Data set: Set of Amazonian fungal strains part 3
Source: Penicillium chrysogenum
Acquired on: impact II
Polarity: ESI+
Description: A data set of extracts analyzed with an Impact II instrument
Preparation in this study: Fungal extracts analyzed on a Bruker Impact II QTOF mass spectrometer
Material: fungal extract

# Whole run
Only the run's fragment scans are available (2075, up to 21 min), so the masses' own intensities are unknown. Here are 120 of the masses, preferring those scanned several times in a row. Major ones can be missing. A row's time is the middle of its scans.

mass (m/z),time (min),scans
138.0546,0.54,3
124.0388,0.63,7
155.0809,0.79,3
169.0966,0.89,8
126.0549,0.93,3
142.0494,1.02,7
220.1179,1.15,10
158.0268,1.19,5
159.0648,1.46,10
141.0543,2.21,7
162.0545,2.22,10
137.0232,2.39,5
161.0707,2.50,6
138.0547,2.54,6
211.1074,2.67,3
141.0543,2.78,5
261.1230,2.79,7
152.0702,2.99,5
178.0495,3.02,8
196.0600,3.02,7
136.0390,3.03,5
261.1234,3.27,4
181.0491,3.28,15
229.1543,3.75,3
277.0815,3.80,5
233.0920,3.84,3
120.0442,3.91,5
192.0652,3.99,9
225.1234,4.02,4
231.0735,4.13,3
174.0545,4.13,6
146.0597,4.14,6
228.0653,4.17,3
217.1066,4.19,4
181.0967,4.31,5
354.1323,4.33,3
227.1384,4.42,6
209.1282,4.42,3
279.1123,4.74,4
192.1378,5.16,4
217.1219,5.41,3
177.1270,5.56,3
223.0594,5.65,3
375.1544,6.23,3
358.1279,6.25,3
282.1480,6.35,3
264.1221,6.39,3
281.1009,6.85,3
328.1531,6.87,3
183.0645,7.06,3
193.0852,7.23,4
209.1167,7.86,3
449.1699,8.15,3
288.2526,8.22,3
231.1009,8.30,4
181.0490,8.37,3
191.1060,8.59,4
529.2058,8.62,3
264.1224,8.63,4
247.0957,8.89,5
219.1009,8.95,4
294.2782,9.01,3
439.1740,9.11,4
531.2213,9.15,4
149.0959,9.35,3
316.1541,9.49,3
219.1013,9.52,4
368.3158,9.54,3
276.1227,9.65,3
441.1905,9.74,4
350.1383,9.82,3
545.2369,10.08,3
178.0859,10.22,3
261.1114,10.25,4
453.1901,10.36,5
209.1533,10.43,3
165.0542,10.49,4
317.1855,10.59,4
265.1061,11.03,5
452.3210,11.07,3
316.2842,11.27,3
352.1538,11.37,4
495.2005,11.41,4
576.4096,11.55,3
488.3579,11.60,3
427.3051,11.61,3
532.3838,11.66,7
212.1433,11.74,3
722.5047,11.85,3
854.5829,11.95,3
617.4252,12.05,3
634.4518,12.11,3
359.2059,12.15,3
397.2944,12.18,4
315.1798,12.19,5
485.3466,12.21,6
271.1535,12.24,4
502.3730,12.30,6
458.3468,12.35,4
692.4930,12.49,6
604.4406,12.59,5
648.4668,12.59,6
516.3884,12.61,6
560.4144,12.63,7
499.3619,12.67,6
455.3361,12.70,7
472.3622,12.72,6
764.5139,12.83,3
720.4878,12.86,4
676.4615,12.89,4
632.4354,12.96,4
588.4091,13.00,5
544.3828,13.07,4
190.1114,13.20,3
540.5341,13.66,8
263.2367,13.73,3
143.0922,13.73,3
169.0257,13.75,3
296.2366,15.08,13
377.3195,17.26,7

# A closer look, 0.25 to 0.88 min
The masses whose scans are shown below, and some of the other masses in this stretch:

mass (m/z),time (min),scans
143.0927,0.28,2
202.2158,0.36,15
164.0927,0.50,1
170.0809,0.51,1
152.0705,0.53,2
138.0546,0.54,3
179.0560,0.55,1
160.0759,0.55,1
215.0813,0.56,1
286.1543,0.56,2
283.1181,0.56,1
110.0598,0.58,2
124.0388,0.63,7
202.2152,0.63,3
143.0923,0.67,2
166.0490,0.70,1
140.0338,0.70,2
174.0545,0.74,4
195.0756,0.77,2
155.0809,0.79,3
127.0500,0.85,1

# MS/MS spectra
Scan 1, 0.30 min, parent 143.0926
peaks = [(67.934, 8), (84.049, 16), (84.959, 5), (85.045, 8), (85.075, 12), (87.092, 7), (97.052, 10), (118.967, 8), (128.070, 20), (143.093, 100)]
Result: Losses from the precursor: C2H6O to 97.052. Low-mass fragments fit 87.092 C4H11N2+. No formula scored well. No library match.

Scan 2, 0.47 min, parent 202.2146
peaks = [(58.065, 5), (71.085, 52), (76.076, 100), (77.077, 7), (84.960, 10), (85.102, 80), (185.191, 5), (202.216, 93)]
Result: Likely formula C12H27NO ([M+H]+, ion C12H28NO+).

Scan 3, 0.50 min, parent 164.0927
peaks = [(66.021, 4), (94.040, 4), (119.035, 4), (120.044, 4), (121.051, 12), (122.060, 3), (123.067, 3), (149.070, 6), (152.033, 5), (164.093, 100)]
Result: Losses from the precursor: C2H7N to 119.035. Likely 6-dimethylaminopurine, CN(C)c1ncnc2nc[nH]c12 (C7H9N5, [M+H]+).
Chance of each structure for C7H9N5 [M+H]+: 6-dimethylaminopurine, CN(C)c1ncnc2nc[nH]c12 (79%); not listed (21%)

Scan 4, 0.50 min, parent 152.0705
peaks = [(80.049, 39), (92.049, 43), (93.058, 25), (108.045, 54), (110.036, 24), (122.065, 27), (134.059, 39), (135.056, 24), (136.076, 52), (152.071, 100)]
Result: Composition C8H10NO2+; not identified further.

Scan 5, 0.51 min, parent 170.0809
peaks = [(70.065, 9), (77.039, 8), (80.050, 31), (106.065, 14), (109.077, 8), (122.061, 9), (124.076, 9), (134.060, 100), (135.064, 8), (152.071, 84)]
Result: Likely formula C8H11NO3 ([M+H]+, ion C8H12NO3+).
Chance of each structure for C8H11NO3 [M+H]+: pyridoxine, Cc1ncc(CO)c(CO)c1O (47%); 5,6-bis(hydroxymethyl)-2-methylpyridin-3-ol, Cc1nc(CO)c(CO)cc1O (8%); 2,5-bis(hydroxymethyl)-4-methylpyridin-3-ol, Cc1c(CO)cnc(CO)c1O (4%); 3,5-bis(hydroxymethyl)-6-methyl-1H-pyridin-2-one, Cc1[nH]c(=O)c(CO)cc1CO (4%); [4,5-bis(hydroxymethyl)-3-pyridinyl]methanol, OCc1cncc(CO)c1CO (4%); not listed (33%)

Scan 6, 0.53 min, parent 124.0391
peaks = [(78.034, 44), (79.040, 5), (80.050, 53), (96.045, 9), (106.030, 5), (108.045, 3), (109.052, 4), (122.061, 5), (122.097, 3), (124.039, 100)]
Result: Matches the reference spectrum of nicotinic acid. Formula C6H5NO2, ion [M+H]+, structure O=C(O)c1cccnc1. The spectrum does not separate it from Isonicotinic acid (O=C(O)c1ccncc1).

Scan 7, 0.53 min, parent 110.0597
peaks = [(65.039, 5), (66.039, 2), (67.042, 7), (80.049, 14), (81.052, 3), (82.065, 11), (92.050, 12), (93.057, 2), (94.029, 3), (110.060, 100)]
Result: Composition C6H8NO+; not identified further. Likely class: Pyridines and derivatives.

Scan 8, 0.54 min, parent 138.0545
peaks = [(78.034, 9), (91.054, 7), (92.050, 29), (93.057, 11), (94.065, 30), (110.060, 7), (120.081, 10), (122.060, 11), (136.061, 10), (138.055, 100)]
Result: Composition C7H8NO2+; not identified further.

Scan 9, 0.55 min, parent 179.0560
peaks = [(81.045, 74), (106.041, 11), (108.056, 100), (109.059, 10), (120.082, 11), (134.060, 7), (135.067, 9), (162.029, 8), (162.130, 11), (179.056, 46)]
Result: Likely formula C7H6N4O2 ([M+H]+, ion C7H7N4O2+).
Chance of each structure for C7H6N4O2 [M+H]+: 1,7-dihydropyrimido[4,5-b][1,4]diazepine-2,4-dione, O=c1[nH]c2c(c(=O)[nH]1)N=CCC=N2 (10%); not listed (90%)

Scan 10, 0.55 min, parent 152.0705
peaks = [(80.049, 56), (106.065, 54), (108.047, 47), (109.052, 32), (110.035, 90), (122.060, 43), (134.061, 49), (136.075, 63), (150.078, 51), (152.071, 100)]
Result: Appears at about the same time as scan 5, and together they fit one molecule, C8H11NO3, as [M+H]+ there and [M+H-H2O]+ here. So this ion is probably C8H10NO2+.

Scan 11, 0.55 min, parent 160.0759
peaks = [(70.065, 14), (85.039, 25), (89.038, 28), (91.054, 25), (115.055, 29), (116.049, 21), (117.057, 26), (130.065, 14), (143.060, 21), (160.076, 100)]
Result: Losses from the precursor: CH3NO to 115.055. Ion formula probably C10H10NO+.
Chance of each structure for C10H9NO [M+H]+: 1-methyl-2-quinolinone, Cn1c(=O)ccc2ccccc21 (7%); 8-Hydroxyquinaldine, Cc1ccc2cccc(O)c2n1 (4%); Echinopsine, Cn1ccc(=O)c2ccccc21 (4%); not listed (85%)

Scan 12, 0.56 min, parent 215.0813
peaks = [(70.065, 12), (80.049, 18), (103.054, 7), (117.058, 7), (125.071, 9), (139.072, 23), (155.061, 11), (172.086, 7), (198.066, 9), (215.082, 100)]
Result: Losses from the precursor: C2H4O2 to 155.061. Low-mass fragments fit 103.054 C8H7+, 80.049 C5H6N+. No formula scored well. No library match.

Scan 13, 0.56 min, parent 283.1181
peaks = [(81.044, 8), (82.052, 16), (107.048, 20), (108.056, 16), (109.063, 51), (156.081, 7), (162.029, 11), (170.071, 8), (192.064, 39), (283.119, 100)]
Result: Low-mass fragments fit 170.071 C10H8N3+, 156.081 C11H10N+, 81.044 C4H5N2+. Candidate ion formulas, none certain: C15H15N4O2+ 0.56. Top candidate: [M+H]+ of C15H14N4O2. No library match.

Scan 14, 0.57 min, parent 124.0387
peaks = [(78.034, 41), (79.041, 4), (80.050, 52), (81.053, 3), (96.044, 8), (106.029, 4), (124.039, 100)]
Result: Neutral formula C6H5NO2 ([M+H]+); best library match nicotinic acid, SMILES O=C(O)c1cccnc1. The spectrum does not separate it from Isonicotinic acid (O=C(O)c1ccncc1).

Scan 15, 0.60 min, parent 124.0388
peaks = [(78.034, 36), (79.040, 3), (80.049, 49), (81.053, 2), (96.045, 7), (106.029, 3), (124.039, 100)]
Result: C6H5NO2, seen as [M+H]+. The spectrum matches nicotinic acid, O=C(O)c1cccnc1 (MSI level 2). Ambiguous: Isonicotinic acid (O=C(O)c1ccncc1) fits too.

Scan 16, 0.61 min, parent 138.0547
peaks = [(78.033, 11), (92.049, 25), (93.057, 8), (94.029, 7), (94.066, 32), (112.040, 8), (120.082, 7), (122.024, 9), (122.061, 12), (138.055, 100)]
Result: Composition C7H8NO2+; not identified further.

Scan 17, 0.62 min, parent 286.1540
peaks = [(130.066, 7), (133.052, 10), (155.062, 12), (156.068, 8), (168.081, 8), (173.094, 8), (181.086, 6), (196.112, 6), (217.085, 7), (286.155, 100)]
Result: Likely formula C16H19N3O2 ([M+H]+, ion C16H20N3O2+).

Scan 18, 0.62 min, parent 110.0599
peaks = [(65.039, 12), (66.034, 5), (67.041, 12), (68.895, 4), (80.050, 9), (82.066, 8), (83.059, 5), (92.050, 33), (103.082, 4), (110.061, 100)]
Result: Likely formula C6H7NO ([M+H]+, ion C6H8NO+).

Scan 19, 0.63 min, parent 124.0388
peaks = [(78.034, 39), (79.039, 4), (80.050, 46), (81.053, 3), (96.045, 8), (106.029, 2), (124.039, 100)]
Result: C6H5NO2, seen as [M+H]+. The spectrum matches nicotinic acid, O=C(O)c1cccnc1 (MSI level 2). Alternative with the same formula: Isonicotinic acid (O=C(O)c1ccncc1).

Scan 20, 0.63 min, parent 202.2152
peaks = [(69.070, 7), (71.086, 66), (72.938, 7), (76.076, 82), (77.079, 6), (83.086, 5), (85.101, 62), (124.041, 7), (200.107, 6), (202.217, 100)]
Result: Likely formula C12H27NO ([M+H]+, ion C12H28NO+).

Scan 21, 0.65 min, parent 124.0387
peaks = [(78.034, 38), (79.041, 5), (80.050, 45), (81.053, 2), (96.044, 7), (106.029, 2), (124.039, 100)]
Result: Level 2: nicotinic acid | C6H5NO2 | [M+H]+ | O=C(O)c1cccnc1 The spectrum does not separate it from Isonicotinic acid (O=C(O)c1ccncc1).

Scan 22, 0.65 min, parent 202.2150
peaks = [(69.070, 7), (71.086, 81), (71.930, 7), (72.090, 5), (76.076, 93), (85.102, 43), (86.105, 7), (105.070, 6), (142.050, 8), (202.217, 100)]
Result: Likely formula C12H27NO ([M+H]+, ion C12H28NO+). A better scan would help confirm this.

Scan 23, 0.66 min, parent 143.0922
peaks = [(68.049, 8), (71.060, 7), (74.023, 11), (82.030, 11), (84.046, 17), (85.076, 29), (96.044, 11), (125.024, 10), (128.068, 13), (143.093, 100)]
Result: Low-mass fragments fit 85.076 C4H9N2+, 82.030 C4H4NO+, 74.023 C2H4NO2+, 71.060 C3H7N2+, 68.049 C4H6N+. No formula scored well. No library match.

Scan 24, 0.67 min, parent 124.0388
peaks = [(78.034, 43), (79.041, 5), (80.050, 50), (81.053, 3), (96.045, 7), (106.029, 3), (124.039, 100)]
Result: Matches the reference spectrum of nicotinic acid. Formula C6H5NO2, ion [M+H]+, structure O=C(O)c1cccnc1. Ambiguous: Isonicotinic acid (O=C(O)c1ccncc1) fits too.

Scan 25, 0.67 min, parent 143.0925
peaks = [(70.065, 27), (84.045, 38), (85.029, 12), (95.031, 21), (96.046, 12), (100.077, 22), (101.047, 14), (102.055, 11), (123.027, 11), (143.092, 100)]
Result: Losses from the precursor: C3H6 to 101.047. Ion formula probably C5H11N4O+.

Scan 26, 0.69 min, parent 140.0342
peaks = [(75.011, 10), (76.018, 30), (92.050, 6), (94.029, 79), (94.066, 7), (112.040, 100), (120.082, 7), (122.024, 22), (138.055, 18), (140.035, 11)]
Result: Likely formula C6H5NO3 ([M+H]+, ion C6H6NO3+).

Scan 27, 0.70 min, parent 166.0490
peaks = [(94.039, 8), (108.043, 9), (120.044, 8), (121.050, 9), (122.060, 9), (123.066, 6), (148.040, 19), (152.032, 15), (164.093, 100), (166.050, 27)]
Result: Losses from the precursor: H2O to 148.040. Likely formula C8H7NO3 ([M+H]+, ion C8H8NO3+). Much of the strong signal is not assigned to this ion.

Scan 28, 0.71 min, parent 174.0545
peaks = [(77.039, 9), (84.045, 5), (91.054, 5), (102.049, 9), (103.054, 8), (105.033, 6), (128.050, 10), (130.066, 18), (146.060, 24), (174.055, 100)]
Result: Composition C10H8NO2+; not identified further.

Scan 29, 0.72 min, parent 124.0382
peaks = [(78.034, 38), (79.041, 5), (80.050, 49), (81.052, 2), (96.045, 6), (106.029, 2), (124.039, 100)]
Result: Neutral formula C6H5NO2 ([M+H]+); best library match nicotinic acid, SMILES O=C(O)c1cccnc1. Ambiguous: Isonicotinic acid (O=C(O)c1ccncc1) fits too.

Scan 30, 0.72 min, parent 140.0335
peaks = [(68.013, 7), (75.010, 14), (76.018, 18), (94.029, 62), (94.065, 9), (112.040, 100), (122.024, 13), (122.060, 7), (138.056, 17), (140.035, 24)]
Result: Likely formula C6H5NO3 ([M+H]+, ion C6H6NO3+).

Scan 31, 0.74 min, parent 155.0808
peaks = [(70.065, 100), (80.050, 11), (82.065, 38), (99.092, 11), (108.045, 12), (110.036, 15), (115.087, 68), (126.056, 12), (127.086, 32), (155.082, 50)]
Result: Losses from the precursor: CO to 127.086, C2H5NO2 to 80.050. [M+H]+ of C7H10N2O2; probably Cyclo-prolylglycine, O=C1NCC(=O)N2CCCC12 or a near isomer. Likely class: Carboxylic acids and derivatives.

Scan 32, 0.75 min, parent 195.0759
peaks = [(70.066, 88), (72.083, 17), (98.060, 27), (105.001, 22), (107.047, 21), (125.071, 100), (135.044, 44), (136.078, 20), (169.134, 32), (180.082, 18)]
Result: Likely formula C9H10N2O3 ([M+H]+, ion C9H11N2O3+).

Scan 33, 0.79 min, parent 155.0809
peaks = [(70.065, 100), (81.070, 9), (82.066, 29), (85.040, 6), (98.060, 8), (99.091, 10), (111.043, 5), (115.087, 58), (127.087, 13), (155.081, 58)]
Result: Losses from the precursor: CO to 127.087. [M+H]+ of C7H10N2O2; probably Cyclo-prolylglycine, O=C1NCC(=O)N2CCCC12 or a near isomer.

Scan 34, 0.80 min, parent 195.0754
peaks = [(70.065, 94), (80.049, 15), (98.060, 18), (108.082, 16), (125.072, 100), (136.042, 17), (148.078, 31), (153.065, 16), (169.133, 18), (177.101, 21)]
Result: Losses from the precursor: C2H2O to 153.065. Likely formula C9H10N2O3 ([M+H]+, ion C9H11N2O3+).

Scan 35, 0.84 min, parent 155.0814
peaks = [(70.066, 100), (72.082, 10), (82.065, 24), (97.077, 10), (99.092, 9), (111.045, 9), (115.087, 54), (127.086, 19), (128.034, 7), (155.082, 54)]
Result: Losses from the precursor: CO to 127.086. [M+H]+ of C7H10N2O2; probably Cyclo-prolylglycine, O=C1NCC(=O)N2CCCC12 or a near isomer.

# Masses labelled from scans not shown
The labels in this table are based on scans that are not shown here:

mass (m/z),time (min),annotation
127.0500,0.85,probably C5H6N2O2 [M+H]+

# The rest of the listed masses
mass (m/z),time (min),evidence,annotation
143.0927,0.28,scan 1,unassigned
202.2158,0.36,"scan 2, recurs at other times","probably C12H27NO [M+H]+ (perhaps background, or a peak's tail)"
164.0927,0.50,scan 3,"likely 6-dimethylaminopurine, C7H9N5 [M+H]+"
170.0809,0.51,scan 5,probably C8H11NO3 [M+H]+
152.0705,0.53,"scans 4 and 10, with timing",probably [M+H-H2O]+ of the molecule that gives 170.0809 (C8H11NO3)
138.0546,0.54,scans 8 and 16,C7H8NO2+
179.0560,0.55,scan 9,probably C7H6N4O2 [M+H]+
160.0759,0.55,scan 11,tentatively C10H10NO+
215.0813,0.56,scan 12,unassigned
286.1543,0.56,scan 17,probably C16H19N3O2 [M+H]+
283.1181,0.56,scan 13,unassigned
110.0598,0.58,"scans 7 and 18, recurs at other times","probably C6H7NO [M+H]+ (perhaps background, or a peak's tail)"
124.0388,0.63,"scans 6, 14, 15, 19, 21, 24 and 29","putatively nicotinic acid or an isomer, C6H5NO2 [M+H]+"
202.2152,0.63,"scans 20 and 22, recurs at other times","probably C12H27NO [M+H]+ (perhaps background, or a peak's tail)"
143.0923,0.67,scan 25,tentatively C5H11N4O+
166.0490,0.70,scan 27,probably C8H7NO3 [M+H]+ (the spectrum may be mixed)
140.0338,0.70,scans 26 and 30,probably C6H5NO3 [M+H]+
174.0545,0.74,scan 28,C10H8NO2+
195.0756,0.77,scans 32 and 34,probably C9H10N2O3 [M+H]+
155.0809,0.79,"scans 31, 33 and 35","likely Cyclo-prolylglycine or an isomer, C7H10N2O2 [M+H]+"

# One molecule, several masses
- At 0.51 min, 2 masses probably come from one molecule, C8H11NO3: 170.0809 [M+H]+ and 152.0705 [M+H-H2O]+.